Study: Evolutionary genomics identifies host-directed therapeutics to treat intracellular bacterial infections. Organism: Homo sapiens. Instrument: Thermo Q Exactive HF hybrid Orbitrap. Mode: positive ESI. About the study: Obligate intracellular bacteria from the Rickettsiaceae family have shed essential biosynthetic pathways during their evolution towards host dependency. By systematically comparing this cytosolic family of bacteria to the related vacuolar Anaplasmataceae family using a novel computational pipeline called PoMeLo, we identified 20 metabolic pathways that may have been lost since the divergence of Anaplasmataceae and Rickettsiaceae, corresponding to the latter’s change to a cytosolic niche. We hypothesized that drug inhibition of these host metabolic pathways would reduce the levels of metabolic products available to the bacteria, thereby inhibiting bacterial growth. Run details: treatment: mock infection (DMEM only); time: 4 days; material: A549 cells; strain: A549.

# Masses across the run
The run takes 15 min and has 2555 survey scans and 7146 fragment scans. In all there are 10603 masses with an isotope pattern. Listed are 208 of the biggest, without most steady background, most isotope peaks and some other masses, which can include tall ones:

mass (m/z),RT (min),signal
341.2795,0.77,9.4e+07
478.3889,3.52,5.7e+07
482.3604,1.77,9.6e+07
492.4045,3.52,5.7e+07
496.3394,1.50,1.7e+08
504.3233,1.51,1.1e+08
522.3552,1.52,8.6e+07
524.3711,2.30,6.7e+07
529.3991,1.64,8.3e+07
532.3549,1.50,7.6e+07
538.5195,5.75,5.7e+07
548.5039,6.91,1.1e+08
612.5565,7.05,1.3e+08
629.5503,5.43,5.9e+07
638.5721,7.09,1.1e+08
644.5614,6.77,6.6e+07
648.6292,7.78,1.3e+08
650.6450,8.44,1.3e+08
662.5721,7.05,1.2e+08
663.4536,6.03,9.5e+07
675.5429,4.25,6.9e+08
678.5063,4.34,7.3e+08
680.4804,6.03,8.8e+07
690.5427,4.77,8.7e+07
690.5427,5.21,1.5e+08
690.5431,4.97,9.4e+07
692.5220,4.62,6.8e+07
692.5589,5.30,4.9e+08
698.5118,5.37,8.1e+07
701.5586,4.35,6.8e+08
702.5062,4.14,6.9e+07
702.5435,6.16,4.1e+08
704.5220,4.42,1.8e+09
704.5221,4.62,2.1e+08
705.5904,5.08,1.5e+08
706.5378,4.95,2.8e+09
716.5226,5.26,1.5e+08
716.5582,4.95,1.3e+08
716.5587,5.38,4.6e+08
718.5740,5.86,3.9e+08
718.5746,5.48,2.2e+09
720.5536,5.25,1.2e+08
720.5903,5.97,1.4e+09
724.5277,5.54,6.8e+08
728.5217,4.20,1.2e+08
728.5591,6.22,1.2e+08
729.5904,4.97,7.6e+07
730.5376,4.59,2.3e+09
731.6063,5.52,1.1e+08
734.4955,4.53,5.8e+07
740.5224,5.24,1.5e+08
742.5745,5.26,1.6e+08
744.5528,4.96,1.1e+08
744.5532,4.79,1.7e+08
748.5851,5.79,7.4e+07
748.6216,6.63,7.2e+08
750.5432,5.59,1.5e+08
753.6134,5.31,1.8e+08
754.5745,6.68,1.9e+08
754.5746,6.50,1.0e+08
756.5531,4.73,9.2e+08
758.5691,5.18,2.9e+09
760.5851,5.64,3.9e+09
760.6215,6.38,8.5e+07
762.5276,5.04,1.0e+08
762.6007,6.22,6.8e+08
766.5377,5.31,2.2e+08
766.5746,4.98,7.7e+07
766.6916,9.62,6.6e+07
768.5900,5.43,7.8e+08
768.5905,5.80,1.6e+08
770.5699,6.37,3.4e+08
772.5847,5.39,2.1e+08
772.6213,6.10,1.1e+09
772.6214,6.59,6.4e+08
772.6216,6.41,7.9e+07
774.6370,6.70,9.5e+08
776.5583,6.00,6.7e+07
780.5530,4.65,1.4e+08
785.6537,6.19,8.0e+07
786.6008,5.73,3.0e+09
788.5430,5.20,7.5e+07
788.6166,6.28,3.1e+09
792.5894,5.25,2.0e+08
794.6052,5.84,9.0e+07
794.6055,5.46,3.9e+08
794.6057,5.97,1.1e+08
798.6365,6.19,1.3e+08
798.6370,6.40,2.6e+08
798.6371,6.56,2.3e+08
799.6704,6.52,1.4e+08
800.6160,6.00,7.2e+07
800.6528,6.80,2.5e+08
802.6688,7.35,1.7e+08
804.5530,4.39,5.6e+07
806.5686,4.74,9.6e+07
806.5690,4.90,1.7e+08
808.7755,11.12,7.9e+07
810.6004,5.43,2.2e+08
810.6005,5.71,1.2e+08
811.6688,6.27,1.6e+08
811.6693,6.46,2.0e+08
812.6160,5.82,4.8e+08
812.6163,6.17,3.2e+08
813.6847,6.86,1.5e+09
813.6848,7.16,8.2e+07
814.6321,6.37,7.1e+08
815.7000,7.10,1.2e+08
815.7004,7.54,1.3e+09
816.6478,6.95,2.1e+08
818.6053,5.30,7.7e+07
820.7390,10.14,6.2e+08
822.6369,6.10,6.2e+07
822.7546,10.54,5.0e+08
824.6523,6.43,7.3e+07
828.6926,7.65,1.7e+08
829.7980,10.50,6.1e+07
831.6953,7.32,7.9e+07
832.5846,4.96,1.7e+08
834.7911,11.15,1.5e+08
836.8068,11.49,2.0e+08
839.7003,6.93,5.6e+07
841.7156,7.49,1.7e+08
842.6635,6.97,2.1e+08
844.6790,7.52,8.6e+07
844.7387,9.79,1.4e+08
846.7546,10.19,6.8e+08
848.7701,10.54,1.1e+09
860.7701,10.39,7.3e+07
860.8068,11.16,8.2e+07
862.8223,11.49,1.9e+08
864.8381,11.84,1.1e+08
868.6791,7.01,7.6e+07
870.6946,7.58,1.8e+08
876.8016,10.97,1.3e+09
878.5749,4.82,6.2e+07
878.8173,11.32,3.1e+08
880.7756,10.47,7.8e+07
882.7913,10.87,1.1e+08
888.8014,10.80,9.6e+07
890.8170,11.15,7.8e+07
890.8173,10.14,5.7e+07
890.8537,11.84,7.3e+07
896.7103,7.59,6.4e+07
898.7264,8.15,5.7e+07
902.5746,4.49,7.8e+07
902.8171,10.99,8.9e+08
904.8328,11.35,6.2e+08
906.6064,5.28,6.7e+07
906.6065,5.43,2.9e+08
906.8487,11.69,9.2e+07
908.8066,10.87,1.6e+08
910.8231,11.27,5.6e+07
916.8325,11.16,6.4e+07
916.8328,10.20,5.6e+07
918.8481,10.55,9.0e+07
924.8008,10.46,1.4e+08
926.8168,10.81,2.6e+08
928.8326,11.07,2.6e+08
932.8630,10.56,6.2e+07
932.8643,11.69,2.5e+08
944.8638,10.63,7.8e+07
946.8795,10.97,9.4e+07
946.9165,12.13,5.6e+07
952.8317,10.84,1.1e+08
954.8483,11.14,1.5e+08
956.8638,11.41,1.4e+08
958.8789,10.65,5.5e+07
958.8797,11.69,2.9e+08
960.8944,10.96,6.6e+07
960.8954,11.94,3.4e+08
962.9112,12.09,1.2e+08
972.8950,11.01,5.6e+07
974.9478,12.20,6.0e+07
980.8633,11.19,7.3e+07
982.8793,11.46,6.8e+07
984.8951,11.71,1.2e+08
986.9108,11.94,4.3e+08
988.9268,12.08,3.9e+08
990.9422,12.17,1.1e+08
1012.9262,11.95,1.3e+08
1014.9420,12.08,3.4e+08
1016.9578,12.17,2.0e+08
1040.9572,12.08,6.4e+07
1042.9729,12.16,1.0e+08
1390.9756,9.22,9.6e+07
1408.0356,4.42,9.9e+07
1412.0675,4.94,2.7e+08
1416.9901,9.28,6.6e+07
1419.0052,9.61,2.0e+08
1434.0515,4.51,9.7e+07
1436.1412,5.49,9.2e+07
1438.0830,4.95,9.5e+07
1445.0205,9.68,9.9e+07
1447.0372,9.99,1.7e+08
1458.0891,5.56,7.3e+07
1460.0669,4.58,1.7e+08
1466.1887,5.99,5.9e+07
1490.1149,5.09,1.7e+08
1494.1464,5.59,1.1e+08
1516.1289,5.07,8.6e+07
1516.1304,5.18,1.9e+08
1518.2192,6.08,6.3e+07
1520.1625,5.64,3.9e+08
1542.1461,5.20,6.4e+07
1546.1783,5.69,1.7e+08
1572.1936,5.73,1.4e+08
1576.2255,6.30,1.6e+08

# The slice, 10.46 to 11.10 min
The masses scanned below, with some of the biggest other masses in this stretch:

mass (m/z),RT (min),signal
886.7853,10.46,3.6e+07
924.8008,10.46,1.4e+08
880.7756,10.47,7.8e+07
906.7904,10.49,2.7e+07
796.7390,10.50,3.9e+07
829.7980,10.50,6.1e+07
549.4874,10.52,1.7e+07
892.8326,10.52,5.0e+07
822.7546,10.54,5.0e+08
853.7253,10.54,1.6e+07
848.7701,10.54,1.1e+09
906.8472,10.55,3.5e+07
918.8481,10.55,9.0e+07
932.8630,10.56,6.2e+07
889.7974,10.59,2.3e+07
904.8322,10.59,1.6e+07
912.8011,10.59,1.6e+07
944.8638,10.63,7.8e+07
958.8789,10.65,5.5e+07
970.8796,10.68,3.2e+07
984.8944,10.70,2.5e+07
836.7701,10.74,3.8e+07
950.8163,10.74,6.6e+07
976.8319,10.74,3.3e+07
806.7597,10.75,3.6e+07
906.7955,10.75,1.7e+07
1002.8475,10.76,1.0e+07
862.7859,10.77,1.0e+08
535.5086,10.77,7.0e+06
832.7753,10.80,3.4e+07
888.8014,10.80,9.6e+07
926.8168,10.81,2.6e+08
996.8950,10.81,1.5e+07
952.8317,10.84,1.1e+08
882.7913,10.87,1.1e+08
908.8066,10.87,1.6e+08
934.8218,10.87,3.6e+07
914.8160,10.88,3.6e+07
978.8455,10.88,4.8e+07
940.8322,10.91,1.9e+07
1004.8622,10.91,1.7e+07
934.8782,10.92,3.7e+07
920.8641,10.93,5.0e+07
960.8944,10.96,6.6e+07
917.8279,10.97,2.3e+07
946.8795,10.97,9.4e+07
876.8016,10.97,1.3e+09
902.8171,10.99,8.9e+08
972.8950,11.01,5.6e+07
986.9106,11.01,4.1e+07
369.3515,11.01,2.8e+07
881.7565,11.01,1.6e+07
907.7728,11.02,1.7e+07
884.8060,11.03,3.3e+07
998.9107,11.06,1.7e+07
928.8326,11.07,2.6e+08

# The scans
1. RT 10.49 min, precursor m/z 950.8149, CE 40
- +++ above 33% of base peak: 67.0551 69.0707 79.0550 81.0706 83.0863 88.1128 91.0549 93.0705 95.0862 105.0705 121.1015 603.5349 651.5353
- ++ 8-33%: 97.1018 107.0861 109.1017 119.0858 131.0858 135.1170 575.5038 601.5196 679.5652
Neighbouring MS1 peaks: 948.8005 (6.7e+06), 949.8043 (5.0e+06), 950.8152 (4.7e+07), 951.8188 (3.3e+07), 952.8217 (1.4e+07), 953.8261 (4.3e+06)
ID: Composition C61H108NO6+; not identified further. Confidence 1.00.
Fragment ions: 135.1170: C10H15+; 131.0858: C10H11+; 121.1015: C9H13+; 119.0858: C9H11+; 109.1017: C8H13+; 107.0861: C8H11+; 105.0705: C8H9+; 97.1018: C7H13+; 95.0862: C7H11+; 93.0705: C7H9+; 91.0549: C7H7+; 83.0863: C6H11+; 81.0706: C6H9+; 79.0550: C6H7+; 69.0707: C5H9+; 67.0551: C5H7+

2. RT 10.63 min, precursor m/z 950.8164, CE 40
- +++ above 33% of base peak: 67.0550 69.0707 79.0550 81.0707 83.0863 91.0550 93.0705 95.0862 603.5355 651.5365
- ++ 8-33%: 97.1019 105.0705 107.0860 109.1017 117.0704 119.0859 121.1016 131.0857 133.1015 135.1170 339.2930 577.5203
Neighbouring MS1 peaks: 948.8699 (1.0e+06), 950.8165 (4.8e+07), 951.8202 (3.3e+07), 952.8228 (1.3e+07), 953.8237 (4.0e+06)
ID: [M+NH4]+ of TG 58:7, C61H104O6 (rule-based lipid annotation). Only the total of carbons and double bonds is known.
Fragment ions: 651.5365: C43H71O4+; 577.5203: C37H69O4+; 339.2930: C24H37N+•; 135.1170: C10H15+; 133.1015: C10H13+; 131.0857: C10H11+; 121.1016: C9H13+; 119.0859: C9H11+; 117.0704: C9H9+; 109.1017: C8H13+; 107.0860: C8H11+; 105.0705: C8H9+; 97.1019: C7H13+; 95.0862: C7H11+; 93.0705: C7H9+; 91.0550: C7H7+; 83.0863: C6H11+; 81.0707: C6H9+; 79.0550: C6H7+; 69.0707: C5H9+; 67.0550: C5H7+

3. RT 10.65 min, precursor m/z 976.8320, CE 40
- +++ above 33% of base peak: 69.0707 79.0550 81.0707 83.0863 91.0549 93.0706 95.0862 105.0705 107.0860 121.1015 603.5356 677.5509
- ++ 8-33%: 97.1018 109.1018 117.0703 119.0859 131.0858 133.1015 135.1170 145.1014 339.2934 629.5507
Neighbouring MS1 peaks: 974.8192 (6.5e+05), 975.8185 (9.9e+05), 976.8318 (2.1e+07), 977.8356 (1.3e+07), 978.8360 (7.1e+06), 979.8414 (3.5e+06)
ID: Composition C63H110NO6+; not identified further. Confidence 0.99.
Fragment ions: 339.2934: C24H37N+•; 145.1014: C11H13+; 135.1170: C10H15+; 133.1015: C10H13+; 131.0858: C10H11+; 121.1015: C9H13+; 119.0859: C9H11+; 117.0703: C9H9+; 109.1018: C8H13+; 107.0860: C8H11+; 105.0705: C8H9+; 97.1018: C7H13+; 95.0862: C7H11+; 93.0706: C7H9+; 91.0549: C7H7+; 83.0863: C6H11+; 81.0707: C6H9+; 79.0550: C6H7+; 69.0707: C5H9+

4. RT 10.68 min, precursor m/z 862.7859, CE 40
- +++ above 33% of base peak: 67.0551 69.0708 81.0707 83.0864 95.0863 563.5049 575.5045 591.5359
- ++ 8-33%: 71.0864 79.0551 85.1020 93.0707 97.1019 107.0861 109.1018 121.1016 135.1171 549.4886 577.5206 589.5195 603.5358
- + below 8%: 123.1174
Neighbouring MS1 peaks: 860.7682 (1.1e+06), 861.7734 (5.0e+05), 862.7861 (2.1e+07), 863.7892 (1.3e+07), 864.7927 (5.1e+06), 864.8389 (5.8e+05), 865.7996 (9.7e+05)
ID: [M+NH4]+ of TG 51:2, C54H100O6 (rule-based lipid annotation). Sum composition; the individual chains are not resolved.
Fragment ions: 577.5206: C37H69O4+; 563.5049: C36H67O4+; 135.1171: C10H15+; 123.1174: C9H15+; 121.1016: C9H13+; 109.1018: C8H13+; 107.0861: C8H11+; 97.1019: C7H13+; 95.0863: C7H11+; 93.0707: C7H9+; 85.1020: C6H13+; 83.0864: C6H11+; 81.0707: C6H9+; 79.0551: C6H7+; 71.0864: C5H11+; 69.0708: C5H9+; 67.0551: C5H7+

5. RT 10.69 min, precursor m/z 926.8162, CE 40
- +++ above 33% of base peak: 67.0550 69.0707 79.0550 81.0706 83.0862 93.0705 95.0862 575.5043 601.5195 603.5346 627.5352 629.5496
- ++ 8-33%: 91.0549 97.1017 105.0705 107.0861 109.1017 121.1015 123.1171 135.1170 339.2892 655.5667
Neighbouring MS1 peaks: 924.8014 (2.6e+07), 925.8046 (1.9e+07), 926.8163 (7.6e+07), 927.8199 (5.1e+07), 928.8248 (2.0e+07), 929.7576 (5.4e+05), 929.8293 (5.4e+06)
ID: [M+NH4]+ of TG 56:5, C59H104O6 (rule-based lipid annotation).
Fragment ions: 135.1170: C10H15+; 123.1171: C9H15+; 121.1015: C9H13+; 109.1017: C8H13+; 107.0861: C8H11+; 105.0705: C8H9+; 97.1017: C7H13+; 95.0862: C7H11+; 93.0705: C7H9+; 91.0549: C7H7+; 83.0862: C6H11+; 81.0706: C6H9+; 79.0550: C6H7+; 69.0707: C5H9+; 67.0550: C5H7+

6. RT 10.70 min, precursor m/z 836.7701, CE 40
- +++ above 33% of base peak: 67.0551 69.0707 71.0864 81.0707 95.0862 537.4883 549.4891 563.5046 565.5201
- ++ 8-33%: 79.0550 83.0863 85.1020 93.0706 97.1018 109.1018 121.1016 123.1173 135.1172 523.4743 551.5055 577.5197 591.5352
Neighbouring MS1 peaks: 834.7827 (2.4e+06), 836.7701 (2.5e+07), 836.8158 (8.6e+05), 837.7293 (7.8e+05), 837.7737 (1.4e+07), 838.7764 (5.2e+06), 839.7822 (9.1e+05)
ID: Lipid: TG 49:1 (C52H98O6, [M+NH4]+).
Fragment ions: 563.5046: C36H67O4+; 551.5055: C35H67O4+; 549.4891: C35H65O4+; 523.4743: C33H63O4+; 135.1172: C10H15+; 123.1173: C9H15+; 121.1016: C9H13+; 109.1018: C8H13+; 97.1018: C7H13+; 95.0862: C7H11+; 93.0706: C7H9+; 85.1020: C6H13+; 83.0863: C6H11+; 81.0707: C6H9+; 79.0550: C6H7+; 71.0864: C5H11+; 69.0707: C5H9+; 67.0551: C5H7+

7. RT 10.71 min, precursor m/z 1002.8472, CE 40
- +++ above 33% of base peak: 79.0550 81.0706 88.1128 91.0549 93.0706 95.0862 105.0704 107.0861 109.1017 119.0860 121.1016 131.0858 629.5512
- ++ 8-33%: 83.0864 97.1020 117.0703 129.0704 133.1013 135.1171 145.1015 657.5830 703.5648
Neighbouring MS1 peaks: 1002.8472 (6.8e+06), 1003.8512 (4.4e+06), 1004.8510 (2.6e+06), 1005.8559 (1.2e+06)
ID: Composition C65H112NO6+; not identified further. Confidence 0.99. Likely class: Glycerolipids.
Fragment ions: 145.1015: C11H13+; 135.1171: C10H15+; 133.1013: C10H13+; 131.0858: C10H11+; 129.0704: C10H9+; 121.1016: C9H13+; 119.0860: C9H11+; 117.0703: C9H9+; 109.1017: C8H13+; 107.0861: C8H11+; 105.0704: C8H9+; 97.1020: C7H13+; 95.0862: C7H11+; 93.0706: C7H9+; 91.0549: C7H7+; 83.0864: C6H11+; 81.0706: C6H9+; 79.0550: C6H7+

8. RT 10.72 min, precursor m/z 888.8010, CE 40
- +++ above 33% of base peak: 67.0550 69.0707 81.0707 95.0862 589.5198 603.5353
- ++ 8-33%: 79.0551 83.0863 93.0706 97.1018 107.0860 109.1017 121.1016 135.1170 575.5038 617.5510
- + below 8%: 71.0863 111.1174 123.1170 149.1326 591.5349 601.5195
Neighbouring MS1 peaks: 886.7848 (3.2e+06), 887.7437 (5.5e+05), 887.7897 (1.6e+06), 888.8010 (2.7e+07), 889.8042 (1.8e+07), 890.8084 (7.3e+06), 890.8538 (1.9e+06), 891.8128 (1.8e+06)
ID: Lipid: TG 53:3 (C56H102O6, [M+NH4]+).
Fragment ions: 149.1326: C11H17+; 135.1170: C10H15+; 123.1170: C9H15+; 121.1016: C9H13+; 111.1174: C8H15+; 109.1017: C8H13+; 107.0860: C8H11+; 97.1018: C7H13+; 95.0862: C7H11+; 93.0706: C7H9+; 83.0863: C6H11+; 81.0707: C6H9+; 79.0551: C6H7+; 71.0863: C5H11+; 69.0707: C5H9+; 67.0550: C5H7+

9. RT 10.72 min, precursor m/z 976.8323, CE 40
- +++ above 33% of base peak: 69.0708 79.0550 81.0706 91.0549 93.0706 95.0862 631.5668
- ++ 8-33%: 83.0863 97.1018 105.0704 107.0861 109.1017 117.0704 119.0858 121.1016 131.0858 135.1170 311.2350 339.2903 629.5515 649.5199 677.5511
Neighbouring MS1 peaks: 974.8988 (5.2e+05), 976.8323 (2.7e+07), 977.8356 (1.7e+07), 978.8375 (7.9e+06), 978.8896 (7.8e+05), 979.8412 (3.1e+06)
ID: triacylglycerol; TG 60:8; C63H106O6; [M+NH4]+. Only the total of carbons and double bonds is known.
Fragment ions: 339.2903: C21H39O3+; 135.1170: C10H15+; 131.0858: C10H11+; 121.1016: C9H13+; 119.0858: C9H11+; 117.0704: C9H9+; 109.1017: C8H13+; 107.0861: C8H11+; 105.0704: C8H9+; 97.1018: C7H13+; 95.0862: C7H11+; 93.0706: C7H9+; 91.0549: C7H7+; 83.0863: C6H11+; 81.0706: C6H9+; 79.0550: C6H7+; 69.0708: C5H9+

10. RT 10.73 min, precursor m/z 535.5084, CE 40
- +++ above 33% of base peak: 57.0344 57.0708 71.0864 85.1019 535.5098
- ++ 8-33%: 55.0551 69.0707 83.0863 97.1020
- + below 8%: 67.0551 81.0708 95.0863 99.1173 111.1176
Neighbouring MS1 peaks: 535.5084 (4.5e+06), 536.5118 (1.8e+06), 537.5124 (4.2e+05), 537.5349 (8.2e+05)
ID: The ion is best explained as C35H67O3+.
Fragment ions: 535.5098: C35H67O3+ precursor; 111.1176: C8H15+; 99.1173: C7H15+; 97.1020: C7H13+; 95.0863: C7H11+; 85.1019: C6H13+; 83.0863: C6H11+; 81.0708: C6H9+; 71.0864: C5H11+; 69.0707: C5H9+; 67.0551: C5H7+; 57.0708: C4H9+; 57.0344: C3H5O+; 55.0551: C4H7+

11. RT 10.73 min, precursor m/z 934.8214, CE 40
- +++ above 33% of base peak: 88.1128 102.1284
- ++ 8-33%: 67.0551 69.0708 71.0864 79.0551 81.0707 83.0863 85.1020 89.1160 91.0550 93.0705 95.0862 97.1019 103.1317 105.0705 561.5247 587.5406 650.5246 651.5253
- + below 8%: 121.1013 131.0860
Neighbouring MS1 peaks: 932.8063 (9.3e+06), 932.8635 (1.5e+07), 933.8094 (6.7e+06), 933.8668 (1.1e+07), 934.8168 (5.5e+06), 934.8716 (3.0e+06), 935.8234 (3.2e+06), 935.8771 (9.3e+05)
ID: Composition C61H108NO5+; not identified further. This ion alone may not settle the call. Confidence 0.93.
Fragment ions: 651.5253: C42H69NO4+•; 131.0860: C10H11+; 121.1013: C9H13+; 105.0705: C8H9+; 102.1284: C6H16N+; 97.1019: C7H13+; 95.0862: C7H11+; 93.0705: C7H9+; 91.0550: C7H7+; 88.1128: C5H14N+; 85.1020: C6H13+; 83.0863: C6H11+; 81.0707: C6H9+; 79.0551: C6H7+; 71.0864: C5H11+; 69.0708: C5H9+; 67.0551: C5H7+

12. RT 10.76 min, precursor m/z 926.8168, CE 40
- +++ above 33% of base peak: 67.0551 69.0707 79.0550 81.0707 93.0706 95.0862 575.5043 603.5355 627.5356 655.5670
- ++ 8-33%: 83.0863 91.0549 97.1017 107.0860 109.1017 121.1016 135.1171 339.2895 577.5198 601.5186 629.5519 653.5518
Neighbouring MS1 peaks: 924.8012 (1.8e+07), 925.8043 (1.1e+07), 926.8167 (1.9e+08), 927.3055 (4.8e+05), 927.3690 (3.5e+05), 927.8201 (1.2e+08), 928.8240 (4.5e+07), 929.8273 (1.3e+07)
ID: Lipid: TG 56:5 (C59H104O6, [M+NH4]+). Only the total of carbons and double bonds is known.
Fragment ions: 629.5519: C41H73O4+; 135.1171: C10H15+; 121.1016: C9H13+; 109.1017: C8H13+; 107.0860: C8H11+; 97.1017: C7H13+; 95.0862: C7H11+; 93.0706: C7H9+; 91.0549: C7H7+; 83.0863: C6H11+; 81.0707: C6H9+; 79.0550: C6H7+; 69.0707: C5H9+; 67.0551: C5H7+

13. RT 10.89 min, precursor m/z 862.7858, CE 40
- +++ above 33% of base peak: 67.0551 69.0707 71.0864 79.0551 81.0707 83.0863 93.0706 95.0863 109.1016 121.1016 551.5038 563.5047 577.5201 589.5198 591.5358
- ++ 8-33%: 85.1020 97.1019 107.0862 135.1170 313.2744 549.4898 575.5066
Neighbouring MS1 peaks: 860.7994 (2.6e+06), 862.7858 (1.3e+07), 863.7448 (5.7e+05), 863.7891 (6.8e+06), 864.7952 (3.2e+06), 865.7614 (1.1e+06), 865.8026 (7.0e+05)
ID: triacylglycerol; TG 51:2; C54H100O6; [M+NH4]+.
Fragment ions: 575.5066: C37H67O4+; 563.5047: C36H67O4+; 549.4898: C35H65O4+; 135.1170: C10H15+; 121.1016: C9H13+; 109.1016: C8H13+; 107.0862: C8H11+; 97.1019: C7H13+; 95.0863: C7H11+; 93.0706: C7H9+; 85.1020: C6H13+; 83.0863: C6H11+; 81.0707: C6H9+; 79.0551: C6H7+; 71.0864: C5H11+; 69.0707: C5H9+; 67.0551: C5H7+

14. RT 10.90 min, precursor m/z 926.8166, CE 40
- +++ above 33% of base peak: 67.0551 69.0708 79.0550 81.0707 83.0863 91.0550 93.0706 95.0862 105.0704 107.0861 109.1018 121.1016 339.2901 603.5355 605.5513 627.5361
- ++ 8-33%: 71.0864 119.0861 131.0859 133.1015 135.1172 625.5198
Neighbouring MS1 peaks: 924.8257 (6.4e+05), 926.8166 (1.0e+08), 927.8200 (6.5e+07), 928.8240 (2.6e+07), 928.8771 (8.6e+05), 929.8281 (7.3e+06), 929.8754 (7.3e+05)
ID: [M+NH4]+ of TG 56:5, C59H104O6 (rule-based lipid annotation). Only the total of carbons and double bonds is known.
Fragment ions: 627.5361: C41H71O4+; 135.1172: C10H15+; 133.1015: C10H13+; 131.0859: C10H11+; 121.1016: C9H13+; 119.0861: C9H11+; 109.1018: C8H13+; 107.0861: C8H11+; 105.0704: C8H9+; 95.0862: C7H11+; 93.0706: C7H9+; 91.0550: C7H7+; 83.0863: C6H11+; 81.0707: C6H9+; 79.0550: C6H7+; 71.0864: C5H11+; 69.0708: C5H9+; 67.0551: C5H7+

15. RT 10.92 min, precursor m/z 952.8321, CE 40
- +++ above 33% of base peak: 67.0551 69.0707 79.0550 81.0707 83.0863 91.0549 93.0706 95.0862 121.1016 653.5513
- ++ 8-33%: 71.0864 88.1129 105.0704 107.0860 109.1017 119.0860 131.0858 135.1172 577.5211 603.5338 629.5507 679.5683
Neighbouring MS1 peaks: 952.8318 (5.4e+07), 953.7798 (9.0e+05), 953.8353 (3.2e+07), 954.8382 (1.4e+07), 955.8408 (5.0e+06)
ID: Composition C61H110NO6+; not identified further. Confidence 1.00. Likely class: Glycerolipids.
Fragment ions: 679.5683: C45H75O4+; 577.5211: C37H69O4+; 135.1172: C10H15+; 131.0858: C10H11+; 121.1016: C9H13+; 119.0860: C9H11+; 109.1017: C8H13+; 107.0860: C8H11+; 105.0704: C8H9+; 95.0862: C7H11+; 93.0706: C7H9+; 91.0549: C7H7+; 83.0863: C6H11+; 81.0707: C6H9+; 79.0550: C6H7+; 71.0864: C5H11+; 69.0707: C5H9+; 67.0551: C5H7+

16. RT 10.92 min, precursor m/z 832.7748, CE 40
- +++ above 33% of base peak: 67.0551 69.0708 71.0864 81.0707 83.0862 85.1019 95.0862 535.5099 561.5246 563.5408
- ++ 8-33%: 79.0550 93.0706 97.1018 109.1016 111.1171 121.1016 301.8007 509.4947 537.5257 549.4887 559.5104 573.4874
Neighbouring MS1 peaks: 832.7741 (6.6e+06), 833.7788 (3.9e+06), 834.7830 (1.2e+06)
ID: Tentative composition C53H102NO5+.
Fragment ions: 559.5104: C37H67O3+; 537.5257: C35H69O3+; 535.5099: C35H67O3+; 509.4947: C33H65O3+; 121.1016: C9H13+; 111.1171: C8H15+; 109.1016: C8H13+; 97.1018: C7H13+; 95.0862: C7H11+; 93.0706: C7H9+; 85.1019: C6H13+; 83.0862: C6H11+; 81.0707: C6H9+; 79.0550: C6H7+; 71.0864: C5H11+; 69.0708: C5H9+; 67.0551: C5H7+

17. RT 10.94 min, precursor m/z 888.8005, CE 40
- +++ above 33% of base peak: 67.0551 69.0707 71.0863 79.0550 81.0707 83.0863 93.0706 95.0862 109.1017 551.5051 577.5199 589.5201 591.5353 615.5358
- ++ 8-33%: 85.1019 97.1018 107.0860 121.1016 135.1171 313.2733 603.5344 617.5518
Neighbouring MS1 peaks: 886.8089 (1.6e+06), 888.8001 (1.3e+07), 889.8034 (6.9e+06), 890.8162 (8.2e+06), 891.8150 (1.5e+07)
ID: triacylglycerol; TG 53:3; C56H102O6; [M+NH4]+.
Fragment ions: 617.5518: C40H73O4+; 551.5051: C35H67O4+; 135.1171: C10H15+; 121.1016: C9H13+; 109.1017: C8H13+; 107.0860: C8H11+; 97.1018: C7H13+; 95.0862: C7H11+; 93.0706: C7H9+; 85.1019: C6H13+; 83.0863: C6H11+; 81.0707: C6H9+; 79.0550: C6H7+; 71.0863: C5H11+; 69.0707: C5H9+; 67.0551: C5H7+

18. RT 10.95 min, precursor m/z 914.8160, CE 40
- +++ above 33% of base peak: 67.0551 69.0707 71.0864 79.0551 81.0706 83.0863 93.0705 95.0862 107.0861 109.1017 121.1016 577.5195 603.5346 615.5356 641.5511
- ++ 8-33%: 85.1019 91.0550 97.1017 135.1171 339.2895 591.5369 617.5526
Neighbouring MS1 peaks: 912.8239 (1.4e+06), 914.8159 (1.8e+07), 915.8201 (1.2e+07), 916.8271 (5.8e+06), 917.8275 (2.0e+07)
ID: triacylglycerol; TG 55:4; C58H104O6; [M+NH4]+.
Fragment ions: 617.5526: C40H73O4+; 591.5369: C38H71O4+; 135.1171: C10H15+; 121.1016: C9H13+; 109.1017: C8H13+; 107.0861: C8H11+; 97.1017: C7H13+; 95.0862: C7H11+; 93.0705: C7H9+; 91.0550: C7H7+; 85.1019: C6H13+; 83.0863: C6H11+; 81.0706: C6H9+; 79.0551: C6H7+; 71.0864: C5H11+; 69.0707: C5H9+; 67.0551: C5H7+

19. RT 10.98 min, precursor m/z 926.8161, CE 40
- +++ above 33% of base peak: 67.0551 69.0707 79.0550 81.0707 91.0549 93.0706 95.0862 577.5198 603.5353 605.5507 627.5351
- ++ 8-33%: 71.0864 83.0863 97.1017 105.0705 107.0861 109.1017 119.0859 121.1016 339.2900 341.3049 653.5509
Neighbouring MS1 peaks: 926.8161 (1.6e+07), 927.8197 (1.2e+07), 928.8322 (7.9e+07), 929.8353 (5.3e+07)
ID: Lipid: TG 56:5 (C59H104O6, [M+NH4]+). Only the total of carbons and double bonds is known.
Fragment ions: 121.1016: C9H13+; 119.0859: C9H11+; 109.1017: C8H13+; 107.0861: C8H11+; 105.0705: C8H9+; 97.1017: C7H13+; 95.0862: C7H11+; 93.0706: C7H9+; 91.0549: C7H7+; 83.0863: C6H11+; 81.0707: C6H9+; 79.0550: C6H7+; 71.0864: C5H11+; 69.0707: C5H9+; 67.0551: C5H7+

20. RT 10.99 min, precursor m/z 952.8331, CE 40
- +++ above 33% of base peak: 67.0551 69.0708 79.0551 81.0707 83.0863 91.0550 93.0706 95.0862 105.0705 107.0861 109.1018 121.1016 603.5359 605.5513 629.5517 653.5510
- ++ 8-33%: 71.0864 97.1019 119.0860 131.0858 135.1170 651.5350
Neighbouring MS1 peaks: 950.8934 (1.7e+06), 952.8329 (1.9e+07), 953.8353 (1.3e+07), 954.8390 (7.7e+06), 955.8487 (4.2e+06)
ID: triacylglycerol; TG 58:6; C61H106O6; [M+NH4]+. Sum composition; the individual chains are not resolved.
Fragment ions: 135.1170: C10H15+; 131.0858: C10H11+; 121.1016: C9H13+; 119.0860: C9H11+; 109.1018: C8H13+; 107.0861: C8H11+; 105.0705: C8H9+; 97.1019: C7H13+; 95.0862: C7H11+; 93.0706: C7H9+; 91.0550: C7H7+; 83.0863: C6H11+; 81.0707: C6H9+; 79.0551: C6H7+; 71.0864: C5H11+; 69.0708: C5H9+; 67.0551: C5H7+

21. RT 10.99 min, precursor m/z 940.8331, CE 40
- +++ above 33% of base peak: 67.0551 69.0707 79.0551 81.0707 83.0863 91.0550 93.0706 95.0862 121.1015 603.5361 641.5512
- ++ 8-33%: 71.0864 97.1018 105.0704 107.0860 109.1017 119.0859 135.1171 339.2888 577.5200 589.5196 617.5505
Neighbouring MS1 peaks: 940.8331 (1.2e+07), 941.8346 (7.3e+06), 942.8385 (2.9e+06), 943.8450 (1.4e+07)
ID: Composition C60H110NO6+; not identified further. Confidence 0.99. Likely class: Glycerolipids.
Fragment ions: 603.5361: C39H71O4+; 135.1171: C10H15+; 121.1015: C9H13+; 119.0859: C9H11+; 109.1017: C8H13+; 107.0860: C8H11+; 105.0704: C8H9+; 97.1018: C7H13+; 95.0862: C7H11+; 93.0706: C7H9+; 91.0550: C7H7+; 83.0863: C6H11+; 81.0707: C6H9+; 79.0551: C6H7+; 71.0864: C5H11+; 69.0707: C5H9+; 67.0551: C5H7+

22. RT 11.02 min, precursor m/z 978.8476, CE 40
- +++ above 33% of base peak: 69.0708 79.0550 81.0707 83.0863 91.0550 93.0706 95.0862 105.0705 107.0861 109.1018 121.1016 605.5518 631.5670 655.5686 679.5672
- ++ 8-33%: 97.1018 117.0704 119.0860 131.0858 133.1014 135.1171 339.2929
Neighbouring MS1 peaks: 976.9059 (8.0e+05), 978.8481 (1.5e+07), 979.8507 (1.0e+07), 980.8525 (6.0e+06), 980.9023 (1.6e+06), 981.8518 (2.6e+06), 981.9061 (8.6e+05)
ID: Composition C63H112NO6+; not identified further. Confidence 1.00. Likely class: Glycerolipids.
Fragment ions: 655.5686: C43H75O4+; 605.5518: C39H73O4+; 339.2929: C24H37N+•; 135.1171: C10H15+; 133.1014: C10H13+; 131.0858: C10H11+; 121.1016: C9H13+; 119.0860: C9H11+; 117.0704: C9H9+; 109.1018: C8H13+; 107.0861: C8H11+; 105.0705: C8H9+; 97.1018: C7H13+; 95.0862: C7H11+; 93.0706: C7H9+; 91.0550: C7H7+; 83.0863: C6H11+; 81.0707: C6H9+; 79.0550: C6H7+; 69.0708: C5H9+

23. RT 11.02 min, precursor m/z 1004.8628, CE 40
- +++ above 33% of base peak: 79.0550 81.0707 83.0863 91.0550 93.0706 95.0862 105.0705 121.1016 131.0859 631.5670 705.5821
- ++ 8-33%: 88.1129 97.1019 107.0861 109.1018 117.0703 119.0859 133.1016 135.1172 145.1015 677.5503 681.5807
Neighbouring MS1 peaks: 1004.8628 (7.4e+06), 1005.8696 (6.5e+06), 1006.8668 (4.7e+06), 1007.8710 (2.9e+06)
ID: Composition C65H114NO6+; not identified further. Confidence 0.98. Likely class: Glycerolipids.
Fragment ions: 145.1015: C11H13+; 135.1172: C10H15+; 133.1016: C10H13+; 131.0859: C10H11+; 121.1016: C9H13+; 119.0859: C9H11+; 117.0703: C9H9+; 109.1018: C8H13+; 107.0861: C8H11+; 105.0705: C8H9+; 97.1019: C7H13+; 95.0862: C7H11+; 93.0706: C7H9+; 91.0550: C7H7+; 83.0863: C6H11+; 81.0707: C6H9+; 79.0550: C6H7+

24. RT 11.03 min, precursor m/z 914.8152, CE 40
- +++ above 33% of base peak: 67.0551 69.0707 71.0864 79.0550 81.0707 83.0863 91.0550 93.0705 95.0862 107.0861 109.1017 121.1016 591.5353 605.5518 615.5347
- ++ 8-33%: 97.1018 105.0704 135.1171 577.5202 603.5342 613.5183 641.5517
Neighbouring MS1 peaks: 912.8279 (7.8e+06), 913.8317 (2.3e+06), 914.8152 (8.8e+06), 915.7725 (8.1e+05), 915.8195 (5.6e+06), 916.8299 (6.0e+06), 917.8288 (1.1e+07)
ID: Composition C58H108NO6+; not identified further. Confidence 0.99. Likely class: Glycerolipids.
Fragment ions: 605.5518: C39H73O4+; 135.1171: C10H15+; 121.1016: C9H13+; 109.1017: C8H13+; 107.0861: C8H11+; 105.0704: C8H9+; 97.1018: C7H13+; 95.0862: C7H11+; 93.0705: C7H9+; 91.0550: C7H7+; 83.0863: C6H11+; 81.0707: C6H9+; 79.0550: C6H7+; 71.0864: C5H11+; 69.0707: C5H9+; 67.0551: C5H7+

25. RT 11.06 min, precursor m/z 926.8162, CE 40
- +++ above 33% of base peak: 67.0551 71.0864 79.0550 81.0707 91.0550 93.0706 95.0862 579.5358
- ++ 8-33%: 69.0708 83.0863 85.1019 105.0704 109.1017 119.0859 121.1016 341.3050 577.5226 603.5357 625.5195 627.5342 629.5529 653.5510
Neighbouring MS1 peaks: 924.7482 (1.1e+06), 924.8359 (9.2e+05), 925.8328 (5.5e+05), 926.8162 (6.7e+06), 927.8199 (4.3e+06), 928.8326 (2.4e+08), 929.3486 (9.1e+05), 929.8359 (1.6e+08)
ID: triacylglycerol; TG 56:5; C59H104O6; [M+NH4]+.
Fragment ions: 629.5529: C41H73O4+; 577.5226: C37H69O4+; 121.1016: C9H13+; 119.0859: C9H11+; 109.1017: C8H13+; 105.0704: C8H9+; 95.0862: C7H11+; 93.0706: C7H9+; 91.0550: C7H7+; 85.1019: C6H13+; 83.0863: C6H11+; 81.0707: C6H9+; 79.0550: C6H7+; 71.0864: C5H11+; 69.0708: C5H9+; 67.0551: C5H7+

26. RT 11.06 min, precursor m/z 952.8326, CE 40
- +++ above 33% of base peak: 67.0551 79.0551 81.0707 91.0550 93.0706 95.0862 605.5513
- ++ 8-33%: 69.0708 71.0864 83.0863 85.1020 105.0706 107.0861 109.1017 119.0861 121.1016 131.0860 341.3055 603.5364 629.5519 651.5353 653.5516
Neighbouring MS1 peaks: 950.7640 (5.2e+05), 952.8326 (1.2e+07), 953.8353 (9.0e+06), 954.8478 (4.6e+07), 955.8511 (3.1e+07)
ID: Lipid: TG 58:6 (C61H106O6, [M+NH4]+). Only the total of carbons and double bonds is known.
Fragment ions: 629.5519: C41H73O4+; 603.5364: C39H71O4+; 131.0860: C10H11+; 121.1016: C9H13+; 119.0861: C9H11+; 109.1017: C8H13+; 107.0861: C8H11+; 105.0706: C8H9+; 95.0862: C7H11+; 93.0706: C7H9+; 91.0550: C7H7+; 85.1020: C6H13+; 83.0863: C6H11+; 81.0707: C6H9+; 79.0551: C6H7+; 71.0864: C5H11+; 69.0708: C5H9+; 67.0551: C5H7+

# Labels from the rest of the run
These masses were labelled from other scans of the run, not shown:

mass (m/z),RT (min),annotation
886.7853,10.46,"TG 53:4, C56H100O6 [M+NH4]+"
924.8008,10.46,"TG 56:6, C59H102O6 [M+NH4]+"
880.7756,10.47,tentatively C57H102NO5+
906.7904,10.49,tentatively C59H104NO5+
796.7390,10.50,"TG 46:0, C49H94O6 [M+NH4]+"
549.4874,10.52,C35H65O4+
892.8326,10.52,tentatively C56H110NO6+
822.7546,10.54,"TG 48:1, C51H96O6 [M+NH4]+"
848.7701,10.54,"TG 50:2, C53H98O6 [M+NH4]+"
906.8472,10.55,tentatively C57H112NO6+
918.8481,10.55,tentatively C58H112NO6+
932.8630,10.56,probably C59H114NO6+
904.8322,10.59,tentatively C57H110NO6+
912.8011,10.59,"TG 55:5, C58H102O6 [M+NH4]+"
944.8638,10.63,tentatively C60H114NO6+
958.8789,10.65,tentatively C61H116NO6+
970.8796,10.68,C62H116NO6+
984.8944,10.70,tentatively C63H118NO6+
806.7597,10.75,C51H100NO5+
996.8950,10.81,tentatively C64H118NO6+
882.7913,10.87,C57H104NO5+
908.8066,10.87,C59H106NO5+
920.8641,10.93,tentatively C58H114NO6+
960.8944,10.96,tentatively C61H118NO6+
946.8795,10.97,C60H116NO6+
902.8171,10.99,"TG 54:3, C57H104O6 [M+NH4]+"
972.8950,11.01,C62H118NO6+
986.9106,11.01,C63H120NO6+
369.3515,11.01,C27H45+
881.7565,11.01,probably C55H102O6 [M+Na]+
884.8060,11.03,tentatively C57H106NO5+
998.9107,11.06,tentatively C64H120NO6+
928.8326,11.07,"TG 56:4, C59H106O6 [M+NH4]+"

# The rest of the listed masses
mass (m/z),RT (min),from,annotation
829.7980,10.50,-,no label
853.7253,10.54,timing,probably [M+Na]+ of the molecule that gives 848.7701 (TG 50:2)
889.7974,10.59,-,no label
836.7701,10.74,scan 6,"TG 49:1, C52H98O6 [M+NH4]+"
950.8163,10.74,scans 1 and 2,"TG 58:7, C61H104O6 [M+NH4]+"
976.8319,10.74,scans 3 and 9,"TG 60:8, C63H106O6 [M+NH4]+"
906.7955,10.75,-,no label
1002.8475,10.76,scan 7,C65H112NO6+
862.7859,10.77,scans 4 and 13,"TG 51:2, C54H100O6 [M+NH4]+"
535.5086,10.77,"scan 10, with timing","C35H67O3+, probably an in-source fragment of the molecule that gives 832.7753 (tentatively C53H102NO5+)"
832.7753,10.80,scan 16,tentatively C53H102NO5+
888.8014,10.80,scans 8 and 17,"TG 53:3, C56H102O6 [M+NH4]+"
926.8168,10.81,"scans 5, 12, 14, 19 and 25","TG 56:5, C59H104O6 [M+NH4]+"
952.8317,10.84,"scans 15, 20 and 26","TG 58:6, C61H106O6 [M+NH4]+"
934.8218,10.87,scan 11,probably C61H108NO5+
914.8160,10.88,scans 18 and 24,"TG 55:4, C58H104O6 [M+NH4]+"
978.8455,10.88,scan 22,C63H112NO6+
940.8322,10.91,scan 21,C60H110NO6+
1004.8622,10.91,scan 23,C65H114NO6+
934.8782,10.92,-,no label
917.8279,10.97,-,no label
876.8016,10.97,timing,probably [M+NH4]+ of the molecule that gives 881.7565 (C55H102O6)
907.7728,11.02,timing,probably [M+Na]+ of the molecule that gives 902.8171 (TG 54:3)

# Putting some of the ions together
- At 10.54 min, 2 masses probably come from one molecule, TG 50:2 (C53H98O6): 848.7701 [M+NH4]+ and 853.7253 [M+Na]+.
- At 10.99 min, 2 masses probably come from one molecule, TG 54:3 (C57H104O6): 902.8171 [M+NH4]+ and 907.7728 [M+Na]+.
- At 11.01 min, 2 masses probably come from one molecule, C55H102O6: 881.7565 [M+Na]+ and 876.8016 [M+NH4]+.